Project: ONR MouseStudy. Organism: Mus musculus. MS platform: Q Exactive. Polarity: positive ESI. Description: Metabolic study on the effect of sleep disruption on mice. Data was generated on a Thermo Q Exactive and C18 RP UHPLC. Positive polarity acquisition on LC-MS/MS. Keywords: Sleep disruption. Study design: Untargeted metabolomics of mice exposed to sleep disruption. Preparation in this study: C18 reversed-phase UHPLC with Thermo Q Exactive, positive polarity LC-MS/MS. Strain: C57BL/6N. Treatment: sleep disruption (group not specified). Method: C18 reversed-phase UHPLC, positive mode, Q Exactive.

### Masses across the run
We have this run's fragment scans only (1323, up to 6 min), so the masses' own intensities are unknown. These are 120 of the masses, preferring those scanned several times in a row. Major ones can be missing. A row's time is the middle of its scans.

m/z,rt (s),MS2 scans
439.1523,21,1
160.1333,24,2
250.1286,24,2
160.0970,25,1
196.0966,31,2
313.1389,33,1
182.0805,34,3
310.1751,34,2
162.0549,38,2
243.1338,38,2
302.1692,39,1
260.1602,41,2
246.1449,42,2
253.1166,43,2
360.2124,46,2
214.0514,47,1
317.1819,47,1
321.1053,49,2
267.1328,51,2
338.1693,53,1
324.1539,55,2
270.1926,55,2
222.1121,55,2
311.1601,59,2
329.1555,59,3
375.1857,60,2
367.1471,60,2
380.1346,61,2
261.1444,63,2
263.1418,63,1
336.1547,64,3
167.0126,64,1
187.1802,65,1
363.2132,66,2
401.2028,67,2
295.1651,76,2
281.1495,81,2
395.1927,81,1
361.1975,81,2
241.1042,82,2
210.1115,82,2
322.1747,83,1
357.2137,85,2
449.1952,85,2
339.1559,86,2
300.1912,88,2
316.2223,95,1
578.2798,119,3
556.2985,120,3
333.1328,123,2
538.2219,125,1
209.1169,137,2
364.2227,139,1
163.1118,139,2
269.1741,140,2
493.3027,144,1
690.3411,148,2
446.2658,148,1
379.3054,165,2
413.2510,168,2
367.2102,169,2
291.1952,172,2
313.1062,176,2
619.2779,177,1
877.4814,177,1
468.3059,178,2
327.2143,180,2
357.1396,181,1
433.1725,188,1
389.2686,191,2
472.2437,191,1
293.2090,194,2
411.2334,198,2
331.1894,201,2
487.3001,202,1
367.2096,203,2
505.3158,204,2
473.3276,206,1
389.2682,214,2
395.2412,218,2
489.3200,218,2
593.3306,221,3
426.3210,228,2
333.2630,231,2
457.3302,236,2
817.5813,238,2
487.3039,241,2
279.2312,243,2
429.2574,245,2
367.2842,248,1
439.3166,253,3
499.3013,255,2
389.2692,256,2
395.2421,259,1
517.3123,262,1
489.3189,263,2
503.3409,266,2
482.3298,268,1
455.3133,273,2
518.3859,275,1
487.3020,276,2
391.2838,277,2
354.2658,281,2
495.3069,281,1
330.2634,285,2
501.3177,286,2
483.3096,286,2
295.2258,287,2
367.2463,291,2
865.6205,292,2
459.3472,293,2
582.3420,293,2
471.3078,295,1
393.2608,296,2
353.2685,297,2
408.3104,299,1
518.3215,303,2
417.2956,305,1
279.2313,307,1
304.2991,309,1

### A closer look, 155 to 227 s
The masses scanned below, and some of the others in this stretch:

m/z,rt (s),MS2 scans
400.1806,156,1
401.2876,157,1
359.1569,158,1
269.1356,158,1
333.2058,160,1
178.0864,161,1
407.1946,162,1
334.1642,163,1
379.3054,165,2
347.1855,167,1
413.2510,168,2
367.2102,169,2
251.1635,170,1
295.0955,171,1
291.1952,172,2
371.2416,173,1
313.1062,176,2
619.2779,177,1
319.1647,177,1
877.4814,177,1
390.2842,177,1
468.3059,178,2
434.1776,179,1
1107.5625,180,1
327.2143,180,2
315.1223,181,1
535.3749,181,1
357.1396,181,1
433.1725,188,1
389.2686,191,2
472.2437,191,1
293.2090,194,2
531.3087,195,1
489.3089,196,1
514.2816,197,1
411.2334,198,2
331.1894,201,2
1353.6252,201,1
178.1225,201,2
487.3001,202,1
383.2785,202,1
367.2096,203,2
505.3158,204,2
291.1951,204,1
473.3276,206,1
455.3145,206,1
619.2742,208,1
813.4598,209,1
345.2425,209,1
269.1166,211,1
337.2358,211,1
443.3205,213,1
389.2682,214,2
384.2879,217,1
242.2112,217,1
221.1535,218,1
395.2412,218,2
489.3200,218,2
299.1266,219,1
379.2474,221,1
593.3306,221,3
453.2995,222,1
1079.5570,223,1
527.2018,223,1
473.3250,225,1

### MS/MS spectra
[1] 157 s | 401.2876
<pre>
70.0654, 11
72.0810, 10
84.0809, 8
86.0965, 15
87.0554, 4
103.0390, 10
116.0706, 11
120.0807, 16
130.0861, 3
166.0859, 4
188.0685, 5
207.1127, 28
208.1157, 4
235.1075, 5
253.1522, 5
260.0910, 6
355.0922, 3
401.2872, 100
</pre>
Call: By mass alone: 120.0807 C8H10N+, 116.0706 C5H10NO2+, 103.0390 C4H7O3+, 87.0554 C3H7N2O+, 86.0965 C5H12N+, 84.0809 C5H10N+, 72.0810 C4H10N+, 70.0654 C4H8N+.

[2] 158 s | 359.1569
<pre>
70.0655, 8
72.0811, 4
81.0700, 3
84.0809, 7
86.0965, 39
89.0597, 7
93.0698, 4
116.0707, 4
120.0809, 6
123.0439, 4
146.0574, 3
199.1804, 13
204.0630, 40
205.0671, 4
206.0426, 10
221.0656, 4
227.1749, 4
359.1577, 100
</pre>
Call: Likely formula C17H24N2O5 ([M+Na]+, ion C17H24N2NaO5+). (p = 0.74).
Peaks:
- m/z 359.1577 precursor
- m/z 206.0426 C8H9NNaO4+
- m/z 204.0630 C9H11NNaO3+
- m/z 146.0574 C7H9NNaO+
- m/z 123.0439 C7H7O2+
- m/z 120.0809 C8H10N+
- m/z 116.0707 C5H10NO2+
- m/z 93.0698 C7H9+
- m/z 86.0965 C5H12N+
- m/z 84.0809 C5H10N+
- m/z 81.0700 C6H9+
- m/z 72.0811 C4H10N+
- m/z 70.0655 C4H8N+

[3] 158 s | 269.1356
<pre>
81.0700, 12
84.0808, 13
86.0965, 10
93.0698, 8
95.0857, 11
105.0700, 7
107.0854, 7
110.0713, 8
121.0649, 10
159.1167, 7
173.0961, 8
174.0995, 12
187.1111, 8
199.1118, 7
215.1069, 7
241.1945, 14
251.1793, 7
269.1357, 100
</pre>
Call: By mass alone: 159.1167 C12H15+, 107.0854 C8H11+, 105.0700 C8H9+, 95.0857 C7H11+, 93.0698 C7H9+, 86.0965 C5H12N+, 84.0808 C5H10N+, 81.0700 C6H9+.

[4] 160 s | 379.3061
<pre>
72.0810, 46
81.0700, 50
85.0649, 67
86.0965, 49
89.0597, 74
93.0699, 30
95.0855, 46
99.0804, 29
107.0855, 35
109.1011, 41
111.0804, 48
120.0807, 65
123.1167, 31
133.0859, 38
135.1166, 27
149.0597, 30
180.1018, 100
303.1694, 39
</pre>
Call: By mass alone: 135.1166 C10H15+, 123.1167 C9H15+, 120.0807 C8H10N+, 109.1011 C8H13+, 107.0855 C8H11+, 95.0855 C7H11+, 93.0699 C7H9+, 89.0597 C4H9O2+, 86.0965 C5H12N+, 81.0700 C6H9+, 72.0810 C4H10N+.

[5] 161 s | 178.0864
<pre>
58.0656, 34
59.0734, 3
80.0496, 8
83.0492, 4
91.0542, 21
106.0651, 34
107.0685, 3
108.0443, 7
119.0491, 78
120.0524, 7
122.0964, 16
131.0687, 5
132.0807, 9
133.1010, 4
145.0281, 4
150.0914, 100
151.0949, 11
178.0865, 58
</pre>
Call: Ion formula C10H12NO2+; adduct and structure open. (p = 1.00).
Peaks:
- m/z 178.0865 precursor
- m/z 150.0914 C9H12NO+
- m/z 132.0807 C9H10N+
- m/z 122.0964 C8H12N+
- m/z 119.0491 C8H7O+
- m/z 108.0443 C6H6NO+
- m/z 106.0651 C7H8N+
- m/z 91.0542 C7H7+
- m/z 80.0496 C5H6N+
- m/z 58.0656 C3H8N+

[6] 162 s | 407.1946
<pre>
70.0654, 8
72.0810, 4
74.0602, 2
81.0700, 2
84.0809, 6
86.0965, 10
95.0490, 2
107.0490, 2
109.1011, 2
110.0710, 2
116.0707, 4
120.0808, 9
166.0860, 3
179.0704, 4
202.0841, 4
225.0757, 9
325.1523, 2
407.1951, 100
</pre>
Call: Likely formula C22H28N2O4 ([M+Na]+, ion C22H28N2NaO4+). Another ion of the same compound would help confirm this. (p = 0.90).
Peaks:
- m/z 407.1951 precursor
- m/z 225.0757 C12H12NNaO2+•
- m/z 202.0841 C10H13NNaO2+
- m/z 179.0704 C10H11O3+
- m/z 166.0860 C9H12NO2+
- m/z 120.0808 C8H10N+
- m/z 116.0707 C5H10NO2+
- m/z 109.1011 C8H13+
- m/z 107.0490 C7H7O+
- m/z 95.0490 C6H7O+
- m/z 86.0965 C5H12N+
- m/z 84.0809 C5H10N+
- m/z 81.0700 C6H9+
- m/z 74.0602 C3H8NO+
- m/z 72.0810 C4H10N+
- m/z 70.0654 C4H8N+

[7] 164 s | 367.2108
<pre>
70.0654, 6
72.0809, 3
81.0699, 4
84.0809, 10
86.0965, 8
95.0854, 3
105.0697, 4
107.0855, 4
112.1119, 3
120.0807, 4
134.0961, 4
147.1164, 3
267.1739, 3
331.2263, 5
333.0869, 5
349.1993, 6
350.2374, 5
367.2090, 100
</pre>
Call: Losses from the precursor: H2O to 349.1993. By mass alone: 147.1164 C11H15+, 134.0961 C9H12N+, 120.0807 C8H10N+, 112.1119 C7H14N+, 107.0855 C8H11+, 105.0697 C8H9+, 95.0854 C7H11+, 86.0965 C5H12N+, 84.0809 C5H10N+, 81.0699 C6H9+, 72.0809 C4H10N+, 70.0654 C4H8N+.

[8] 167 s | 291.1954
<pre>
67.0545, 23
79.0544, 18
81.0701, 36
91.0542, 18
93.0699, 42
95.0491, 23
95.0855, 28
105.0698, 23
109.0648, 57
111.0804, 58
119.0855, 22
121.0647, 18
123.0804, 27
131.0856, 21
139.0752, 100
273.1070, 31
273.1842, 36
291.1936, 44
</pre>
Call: Losses from the precursor: H2O to 273.1842. By mass alone: 131.0856 C10H11+, 119.0855 C9H11+, 105.0698 C8H9+, 95.0855 C7H11+, 93.0699 C7H9+, 91.0542 C7H7+, 81.0701 C6H9+, 79.0544 C6H7+, 67.0545 C5H7+.

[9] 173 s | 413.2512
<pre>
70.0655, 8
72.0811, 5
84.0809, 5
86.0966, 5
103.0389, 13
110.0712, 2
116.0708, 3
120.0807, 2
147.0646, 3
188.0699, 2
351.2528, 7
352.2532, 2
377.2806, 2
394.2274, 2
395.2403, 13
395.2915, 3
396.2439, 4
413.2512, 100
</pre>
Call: Best ion formula, uncertain: C23H33N4O3+. A better scan would help confirm this. (p = 0.50).
Peaks:
- m/z 413.2512 precursor
- m/z 351.2528 C22H31N4+
- m/z 188.0699 C11H10NO2+
- m/z 120.0807 C8H10N+
- m/z 116.0708 C5H10NO2+
- m/z 110.0712 C5H8N3+
- m/z 103.0389 C4H7O3+
- m/z 86.0966 C5H12N+
- m/z 84.0809 C5H10N+
- m/z 72.0811 C4H10N+
- m/z 70.0655 C4H8N+

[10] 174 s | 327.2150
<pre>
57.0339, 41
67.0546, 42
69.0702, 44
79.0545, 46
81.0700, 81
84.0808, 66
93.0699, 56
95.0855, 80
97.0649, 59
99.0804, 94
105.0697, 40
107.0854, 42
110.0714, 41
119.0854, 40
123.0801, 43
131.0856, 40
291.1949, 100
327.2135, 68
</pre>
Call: Losses from the precursor: 2 H2O to 291.1949. By mass alone: 131.0856 C10H11+, 119.0854 C9H11+, 107.0854 C8H11+, 105.0697 C8H9+, 95.0855 C7H11+, 93.0699 C7H9+, 84.0808 C5H10N+, 81.0700 C6H9+, 79.0545 C6H7+, 69.0702 C5H9+, 67.0546 C5H7+, 57.0339 C3H5O+.

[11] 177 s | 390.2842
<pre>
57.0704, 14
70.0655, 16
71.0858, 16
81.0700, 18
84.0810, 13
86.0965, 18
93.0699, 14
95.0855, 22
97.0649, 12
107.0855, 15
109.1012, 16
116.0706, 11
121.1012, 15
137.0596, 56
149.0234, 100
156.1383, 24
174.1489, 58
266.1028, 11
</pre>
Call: Best ion formula, uncertain: C20H40NO6+. (p = 0.78).
Peaks:
- m/z 174.1489 C9H20NO2+
- m/z 156.1383 C9H18NO+
- m/z 149.0234 C8H5O3+
- m/z 137.0596 C8H9O2+
- m/z 109.1012 C8H13+
- m/z 107.0855 C8H11+
- m/z 97.0649 C6H9O+
- m/z 95.0855 C7H11+
- m/z 93.0699 C7H9+
- m/z 81.0700 C6H9+
- m/z 71.0858 C5H11+
- m/z 57.0704 C4H9+

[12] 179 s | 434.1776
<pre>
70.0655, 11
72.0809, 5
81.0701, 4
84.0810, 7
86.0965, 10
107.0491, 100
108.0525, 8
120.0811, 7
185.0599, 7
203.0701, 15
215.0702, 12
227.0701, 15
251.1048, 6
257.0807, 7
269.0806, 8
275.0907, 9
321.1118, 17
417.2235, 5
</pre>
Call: Likely formula C22H24O8 ([M+NH4]+, ion C22H28NO8+). (p = 0.96).
Peaks:
- m/z 321.1118 C20H17O4+
- m/z 275.0907 C15H15O5+
- m/z 269.0806 C16H13O4+
- m/z 257.0807 C15H13O4+
- m/z 251.1048 C17H15O2+
- m/z 227.0701 C14H11O3+
- m/z 215.0702 C13H11O3+
- m/z 203.0701 C12H11O3+
- m/z 185.0599 C12H9O2+
- m/z 107.0491 C7H7O+
- m/z 81.0701 C6H9+

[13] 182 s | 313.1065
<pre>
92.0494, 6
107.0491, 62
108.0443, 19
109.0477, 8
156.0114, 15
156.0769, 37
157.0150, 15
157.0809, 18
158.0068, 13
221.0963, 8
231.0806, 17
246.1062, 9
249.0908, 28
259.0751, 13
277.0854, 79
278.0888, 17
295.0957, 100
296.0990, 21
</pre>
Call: Likely formula C18H16O5 ([M+H]+, ion C18H17O5+). (p = 0.74).
Peaks:
- m/z 295.0957 C18H15O4+
- m/z 277.0854 C18H13O3+
- m/z 259.0751 C18H11O2+
- m/z 249.0908 C17H13O2+
- m/z 231.0806 C17H11O+
- m/z 221.0963 C16H13O+
- m/z 107.0491 C7H7O+

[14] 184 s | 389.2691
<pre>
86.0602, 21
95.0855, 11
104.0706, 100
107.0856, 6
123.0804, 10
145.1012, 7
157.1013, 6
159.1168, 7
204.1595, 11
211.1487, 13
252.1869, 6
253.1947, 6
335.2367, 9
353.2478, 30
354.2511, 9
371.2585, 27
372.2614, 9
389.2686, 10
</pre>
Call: Best ion formula, uncertain: C24H37O4+. Some main peaks are unassigned, so the spectrum may be mixed.

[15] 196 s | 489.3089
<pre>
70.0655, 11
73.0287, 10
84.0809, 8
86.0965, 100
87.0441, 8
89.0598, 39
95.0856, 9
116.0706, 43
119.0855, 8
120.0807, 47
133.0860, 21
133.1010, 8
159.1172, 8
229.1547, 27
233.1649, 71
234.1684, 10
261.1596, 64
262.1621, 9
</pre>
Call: Likely formula C26H40N4O5 ([M+H]+, ion C26H41N4O5+). (p = 0.94).
Peaks:
- m/z 261.1596 C15H21N2O2+
- m/z 233.1649 C14H21N2O+
- m/z 229.1547 C11H21N2O3+
- m/z 159.1172 C12H15+
- m/z 120.0807 C8H10N+
- m/z 119.0855 C9H11+
- m/z 116.0706 C5H10NO2+
- m/z 95.0856 C7H11+
- m/z 87.0441 C4H7O2+
- m/z 86.0965 C5H12N+
- m/z 84.0809 C5H10N+
- m/z 73.0287 C3H5O2+
- m/z 70.0655 C4H8N+
Ranked candidates for C26H40N4O5 [M+H]+:
- CCC(C)C(N)C(=O)NC(Cc1ccccc1)C(=O)NC(C(=O)N1CCCC1C(=O)O)C(C)CC (in silico) 9%
- CCC(C)C(N)C(=O)NC(Cc1ccccc1)C(=O)NC(CC(C)C)C(=O)N1CCCC1C(=O)O (in silico) 3%
- CCC(C)C(NC(=O)C(Cc1ccccc1)NC(=O)C(N)CC(C)C)C(=O)N1CCCC1C(=O)O (in silico) 3%
- other 85%

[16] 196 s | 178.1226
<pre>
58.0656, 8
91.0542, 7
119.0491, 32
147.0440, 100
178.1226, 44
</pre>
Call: Likely formula C11H16NO ([M]+, ion C11H16NO+). Some main peaks are unassigned, so the spectrum may be mixed.

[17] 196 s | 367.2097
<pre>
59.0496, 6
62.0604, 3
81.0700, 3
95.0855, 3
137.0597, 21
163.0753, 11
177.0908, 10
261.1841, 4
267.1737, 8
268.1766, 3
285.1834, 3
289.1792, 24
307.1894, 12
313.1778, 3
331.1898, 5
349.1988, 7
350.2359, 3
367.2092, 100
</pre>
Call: Losses from the precursor: H2O to 349.1988, 2 H2O to 331.1898, 3 H2O to 313.1778, C2H4O2 to 307.1894. By mass alone: 95.0855 C7H11+, 81.0700 C6H9+, 62.0604 C2H8NO+, 59.0496 C3H7O+.

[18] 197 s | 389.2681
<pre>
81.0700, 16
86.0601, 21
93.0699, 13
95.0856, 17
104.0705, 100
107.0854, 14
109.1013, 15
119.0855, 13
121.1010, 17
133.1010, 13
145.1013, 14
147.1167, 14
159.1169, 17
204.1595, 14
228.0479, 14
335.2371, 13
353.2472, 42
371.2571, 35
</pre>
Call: Ion formula C24H37O4+; adduct and structure open. (p = 0.91).
Peaks:
- m/z 371.2571 C24H35O3+
- m/z 353.2472 C24H33O2+
- m/z 335.2371 C24H31O+
- m/z 159.1169 C12H15+
- m/z 147.1167 C11H15+
- m/z 145.1013 C11H13+
- m/z 119.0855 C9H11+
- m/z 109.1013 C8H13+
- m/z 107.0854 C8H11+
- m/z 95.0856 C7H11+
- m/z 93.0699 C7H9+
- m/z 81.0700 C6H9+

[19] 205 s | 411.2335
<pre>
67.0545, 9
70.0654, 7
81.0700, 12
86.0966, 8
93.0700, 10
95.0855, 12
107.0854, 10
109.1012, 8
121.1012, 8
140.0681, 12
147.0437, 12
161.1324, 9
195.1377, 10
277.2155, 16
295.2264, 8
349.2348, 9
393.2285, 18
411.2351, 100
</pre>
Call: By mass alone: 161.1324 C12H17+, 109.1012 C8H13+, 107.0854 C8H11+, 95.0855 C7H11+, 93.0700 C7H9+, 86.0966 C5H12N+, 81.0700 C6H9+, 70.0654 C4H8N+, 67.0545 C5H7+.

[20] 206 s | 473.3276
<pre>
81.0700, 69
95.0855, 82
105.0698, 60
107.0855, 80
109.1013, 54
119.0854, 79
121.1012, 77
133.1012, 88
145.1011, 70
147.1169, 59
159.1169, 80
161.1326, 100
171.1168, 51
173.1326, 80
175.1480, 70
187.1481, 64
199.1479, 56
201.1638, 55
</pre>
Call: By mass alone: 173.1326 C13H17+, 171.1168 C13H15+, 161.1326 C12H17+, 159.1169 C12H15+, 147.1169 C11H15+, 145.1011 C11H13+, 119.0854 C9H11+, 109.1013 C8H13+, 107.0855 C8H11+, 105.0698 C8H9+, 95.0855 C7H11+, 81.0700 C6H9+.

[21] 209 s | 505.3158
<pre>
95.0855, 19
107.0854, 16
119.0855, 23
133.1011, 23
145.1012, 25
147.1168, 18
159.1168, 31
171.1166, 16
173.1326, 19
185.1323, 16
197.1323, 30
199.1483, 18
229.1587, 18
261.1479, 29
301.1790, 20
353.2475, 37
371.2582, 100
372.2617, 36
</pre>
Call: Likely formula C29H44O7 ([M+H]+, ion C29H45O7+). A better scan would help confirm this. (p = 0.83).
Peaks:
- m/z 371.2582 C24H35O3+
- m/z 353.2475 C24H33O2+
- m/z 301.1790 C19H25O3+
- m/z 261.1479 C16H21O3+
- m/z 229.1587 C16H21O+
- m/z 199.1483 C15H19+
- m/z 197.1323 C15H17+
- m/z 185.1323 C14H17+
- m/z 173.1326 C13H17+
- m/z 171.1166 C13H15+
- m/z 159.1168 C12H15+
- m/z 147.1168 C11H15+
- m/z 145.1012 C11H13+
- m/z 119.0855 C9H11+
- m/z 107.0854 C8H11+
- m/z 95.0855 C7H11+

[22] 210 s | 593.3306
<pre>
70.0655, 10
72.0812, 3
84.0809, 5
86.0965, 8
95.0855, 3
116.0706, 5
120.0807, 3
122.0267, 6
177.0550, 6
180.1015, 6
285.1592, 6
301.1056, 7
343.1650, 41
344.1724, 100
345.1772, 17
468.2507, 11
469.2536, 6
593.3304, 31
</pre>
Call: Likely formula C33H44N4O6 ([M+H]+, ion C33H45N4O6+). (p = 0.72).
Peaks:
- m/z 593.3304 precursor
- m/z 344.1724 C19H24N2O4+•
- m/z 343.1650 C19H23N2O4+
- m/z 285.1592 C17H21N2O2+
- m/z 180.1015 C10H14NO2+
- m/z 177.0550 C10H9O3+
- m/z 116.0706 C5H10NO2+
- m/z 86.0965 C5H12N+
- m/z 84.0809 C5H10N+
- m/z 70.0655 C4H8N+
Ranked candidates for C33H44N4O6 [M+H]+:
- CCC1=C(C)C(Cc2[nH]c(C=C3N=C(CC4NC(=O)C(C)C4CC)C(C)=C3CCC(=O)O)c(CCC(=O)O)c2C)NC1=O (in silico) 16%
- other 84%

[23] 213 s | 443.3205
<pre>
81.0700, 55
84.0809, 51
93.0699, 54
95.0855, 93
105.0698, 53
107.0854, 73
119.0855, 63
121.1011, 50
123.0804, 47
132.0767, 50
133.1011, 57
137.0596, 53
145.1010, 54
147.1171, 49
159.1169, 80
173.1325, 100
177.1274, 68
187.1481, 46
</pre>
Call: By mass alone: 173.1325 C13H17+, 159.1169 C12H15+, 147.1171 C11H15+, 145.1010 C11H13+, 119.0855 C9H11+, 107.0854 C8H11+, 105.0698 C8H9+, 95.0855 C7H11+, 93.0699 C7H9+, 84.0809 C5H10N+, 81.0700 C6H9+.

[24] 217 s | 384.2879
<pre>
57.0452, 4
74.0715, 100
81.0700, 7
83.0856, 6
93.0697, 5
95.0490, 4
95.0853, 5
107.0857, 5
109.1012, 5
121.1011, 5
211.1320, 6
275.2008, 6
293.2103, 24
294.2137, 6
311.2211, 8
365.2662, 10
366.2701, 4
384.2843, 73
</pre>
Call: Best ion formula, uncertain: C20H38N3O4+. (p = 0.50).
Peaks:
- m/z 384.2843 precursor
- m/z 365.2662 C20H35N3O3+•
- m/z 311.2211 C18H31O4+
- m/z 293.2103 C18H29O3+
- m/z 275.2008 C18H27O2+
- m/z 211.1320 C12H19O3+
- m/z 109.1012 C8H13+
- m/z 107.0857 C8H11+
- m/z 95.0853 C7H11+
- m/z 95.0490 C6H7O+
- m/z 93.0697 C7H9+
- m/z 83.0856 C6H11+
- m/z 81.0700 C6H9+
- m/z 57.0452 C2H5N2+

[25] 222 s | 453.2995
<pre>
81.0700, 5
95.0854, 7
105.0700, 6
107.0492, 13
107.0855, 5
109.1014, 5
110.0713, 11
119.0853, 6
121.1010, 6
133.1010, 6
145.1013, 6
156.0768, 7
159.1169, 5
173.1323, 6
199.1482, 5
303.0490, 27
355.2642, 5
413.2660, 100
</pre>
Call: Best ion formula, uncertain: C29H41O4+. A better scan would help confirm this. (p = 0.88).
Peaks:
- m/z 413.2660 C26H37O4+
- m/z 355.2642 C24H35O2+
- m/z 199.1482 C15H19+
- m/z 173.1323 C13H17+
- m/z 159.1169 C12H15+
- m/z 145.1013 C11H13+
- m/z 119.0853 C9H11+
- m/z 109.1014 C8H13+
- m/z 107.0855 C8H11+
- m/z 107.0492 C7H7O+
- m/z 105.0700 C8H9+
- m/z 95.0854 C7H11+
- m/z 81.0700 C6H9+

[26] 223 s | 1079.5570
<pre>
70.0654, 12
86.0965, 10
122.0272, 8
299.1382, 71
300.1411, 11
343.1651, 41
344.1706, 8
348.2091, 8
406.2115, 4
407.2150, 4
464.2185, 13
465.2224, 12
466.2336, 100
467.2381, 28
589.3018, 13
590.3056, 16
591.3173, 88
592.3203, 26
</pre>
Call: By mass alone: 86.0965 C5H12N+, 70.0654 C4H8N+.

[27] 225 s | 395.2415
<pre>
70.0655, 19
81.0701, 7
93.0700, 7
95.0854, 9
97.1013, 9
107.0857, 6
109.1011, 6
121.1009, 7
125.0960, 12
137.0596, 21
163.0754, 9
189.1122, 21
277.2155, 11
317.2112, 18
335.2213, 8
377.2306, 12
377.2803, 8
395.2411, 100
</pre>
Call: Losses from the precursor: H2O to 377.2306, C2H4O2 to 335.2213. By mass alone: 109.1011 C8H13+, 107.0857 C8H11+, 97.1013 C7H13+, 95.0854 C7H11+, 93.0700 C7H9+, 81.0701 C6H9+, 70.0655 C4H8N+.

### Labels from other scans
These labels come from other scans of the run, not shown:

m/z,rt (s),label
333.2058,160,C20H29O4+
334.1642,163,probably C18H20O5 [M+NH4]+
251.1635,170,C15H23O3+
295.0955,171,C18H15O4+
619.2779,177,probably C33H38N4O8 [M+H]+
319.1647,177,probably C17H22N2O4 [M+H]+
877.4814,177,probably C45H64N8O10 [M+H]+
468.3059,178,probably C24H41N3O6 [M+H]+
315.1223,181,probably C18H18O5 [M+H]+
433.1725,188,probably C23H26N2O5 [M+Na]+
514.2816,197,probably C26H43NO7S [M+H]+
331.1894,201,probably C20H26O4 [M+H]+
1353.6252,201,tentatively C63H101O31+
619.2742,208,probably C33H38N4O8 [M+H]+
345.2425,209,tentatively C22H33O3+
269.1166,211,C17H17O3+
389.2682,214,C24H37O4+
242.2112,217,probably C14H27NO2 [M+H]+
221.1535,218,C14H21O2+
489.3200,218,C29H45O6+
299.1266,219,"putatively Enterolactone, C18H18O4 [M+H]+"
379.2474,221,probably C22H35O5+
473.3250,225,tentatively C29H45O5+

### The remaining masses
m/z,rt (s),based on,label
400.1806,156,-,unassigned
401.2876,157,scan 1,unassigned
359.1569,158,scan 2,probably C17H24N2O5 [M+Na]+
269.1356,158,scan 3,unassigned
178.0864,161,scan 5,C10H12NO2+
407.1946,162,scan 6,probably C22H28N2O4 [M+Na]+
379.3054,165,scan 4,unassigned
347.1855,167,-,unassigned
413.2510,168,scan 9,tentatively C23H33N4O3+
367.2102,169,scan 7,unassigned
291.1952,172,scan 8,unassigned
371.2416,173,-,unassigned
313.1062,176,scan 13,probably C18H16O5 [M+H]+
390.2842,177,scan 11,tentatively C20H40NO6+
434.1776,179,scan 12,probably C22H24O8 [M+NH4]+
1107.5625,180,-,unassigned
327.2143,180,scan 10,unassigned
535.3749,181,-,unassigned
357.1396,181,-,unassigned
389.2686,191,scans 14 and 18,tentatively C24H37O4+ (the spectrum may be mixed)
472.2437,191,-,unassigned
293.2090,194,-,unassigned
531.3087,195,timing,probably [M+NH4]+ of the molecule that gives 514.2816 (C26H43NO7S)
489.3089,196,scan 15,probably C26H40N4O5 [M+H]+
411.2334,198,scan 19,unassigned
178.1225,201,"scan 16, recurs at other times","probably C11H16NO [M]+ (the spectrum may be mixed) (perhaps background, or a peak's tail)"
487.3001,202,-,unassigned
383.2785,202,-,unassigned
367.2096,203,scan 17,unassigned
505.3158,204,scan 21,probably C29H44O7 [M+H]+
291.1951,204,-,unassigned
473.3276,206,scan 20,unassigned
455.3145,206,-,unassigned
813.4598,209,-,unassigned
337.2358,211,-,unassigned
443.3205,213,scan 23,unassigned
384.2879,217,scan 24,tentatively C20H38N3O4+
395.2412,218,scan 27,unassigned
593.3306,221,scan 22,probably C33H44N4O6 [M+H]+
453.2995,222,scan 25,tentatively C29H41O4+
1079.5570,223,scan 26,unassigned
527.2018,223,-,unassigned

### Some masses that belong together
- At 197 s, 2 masses probably come from one molecule, C26H43NO7S: 514.2816 [M+H]+ and 531.3087 [M+NH4]+.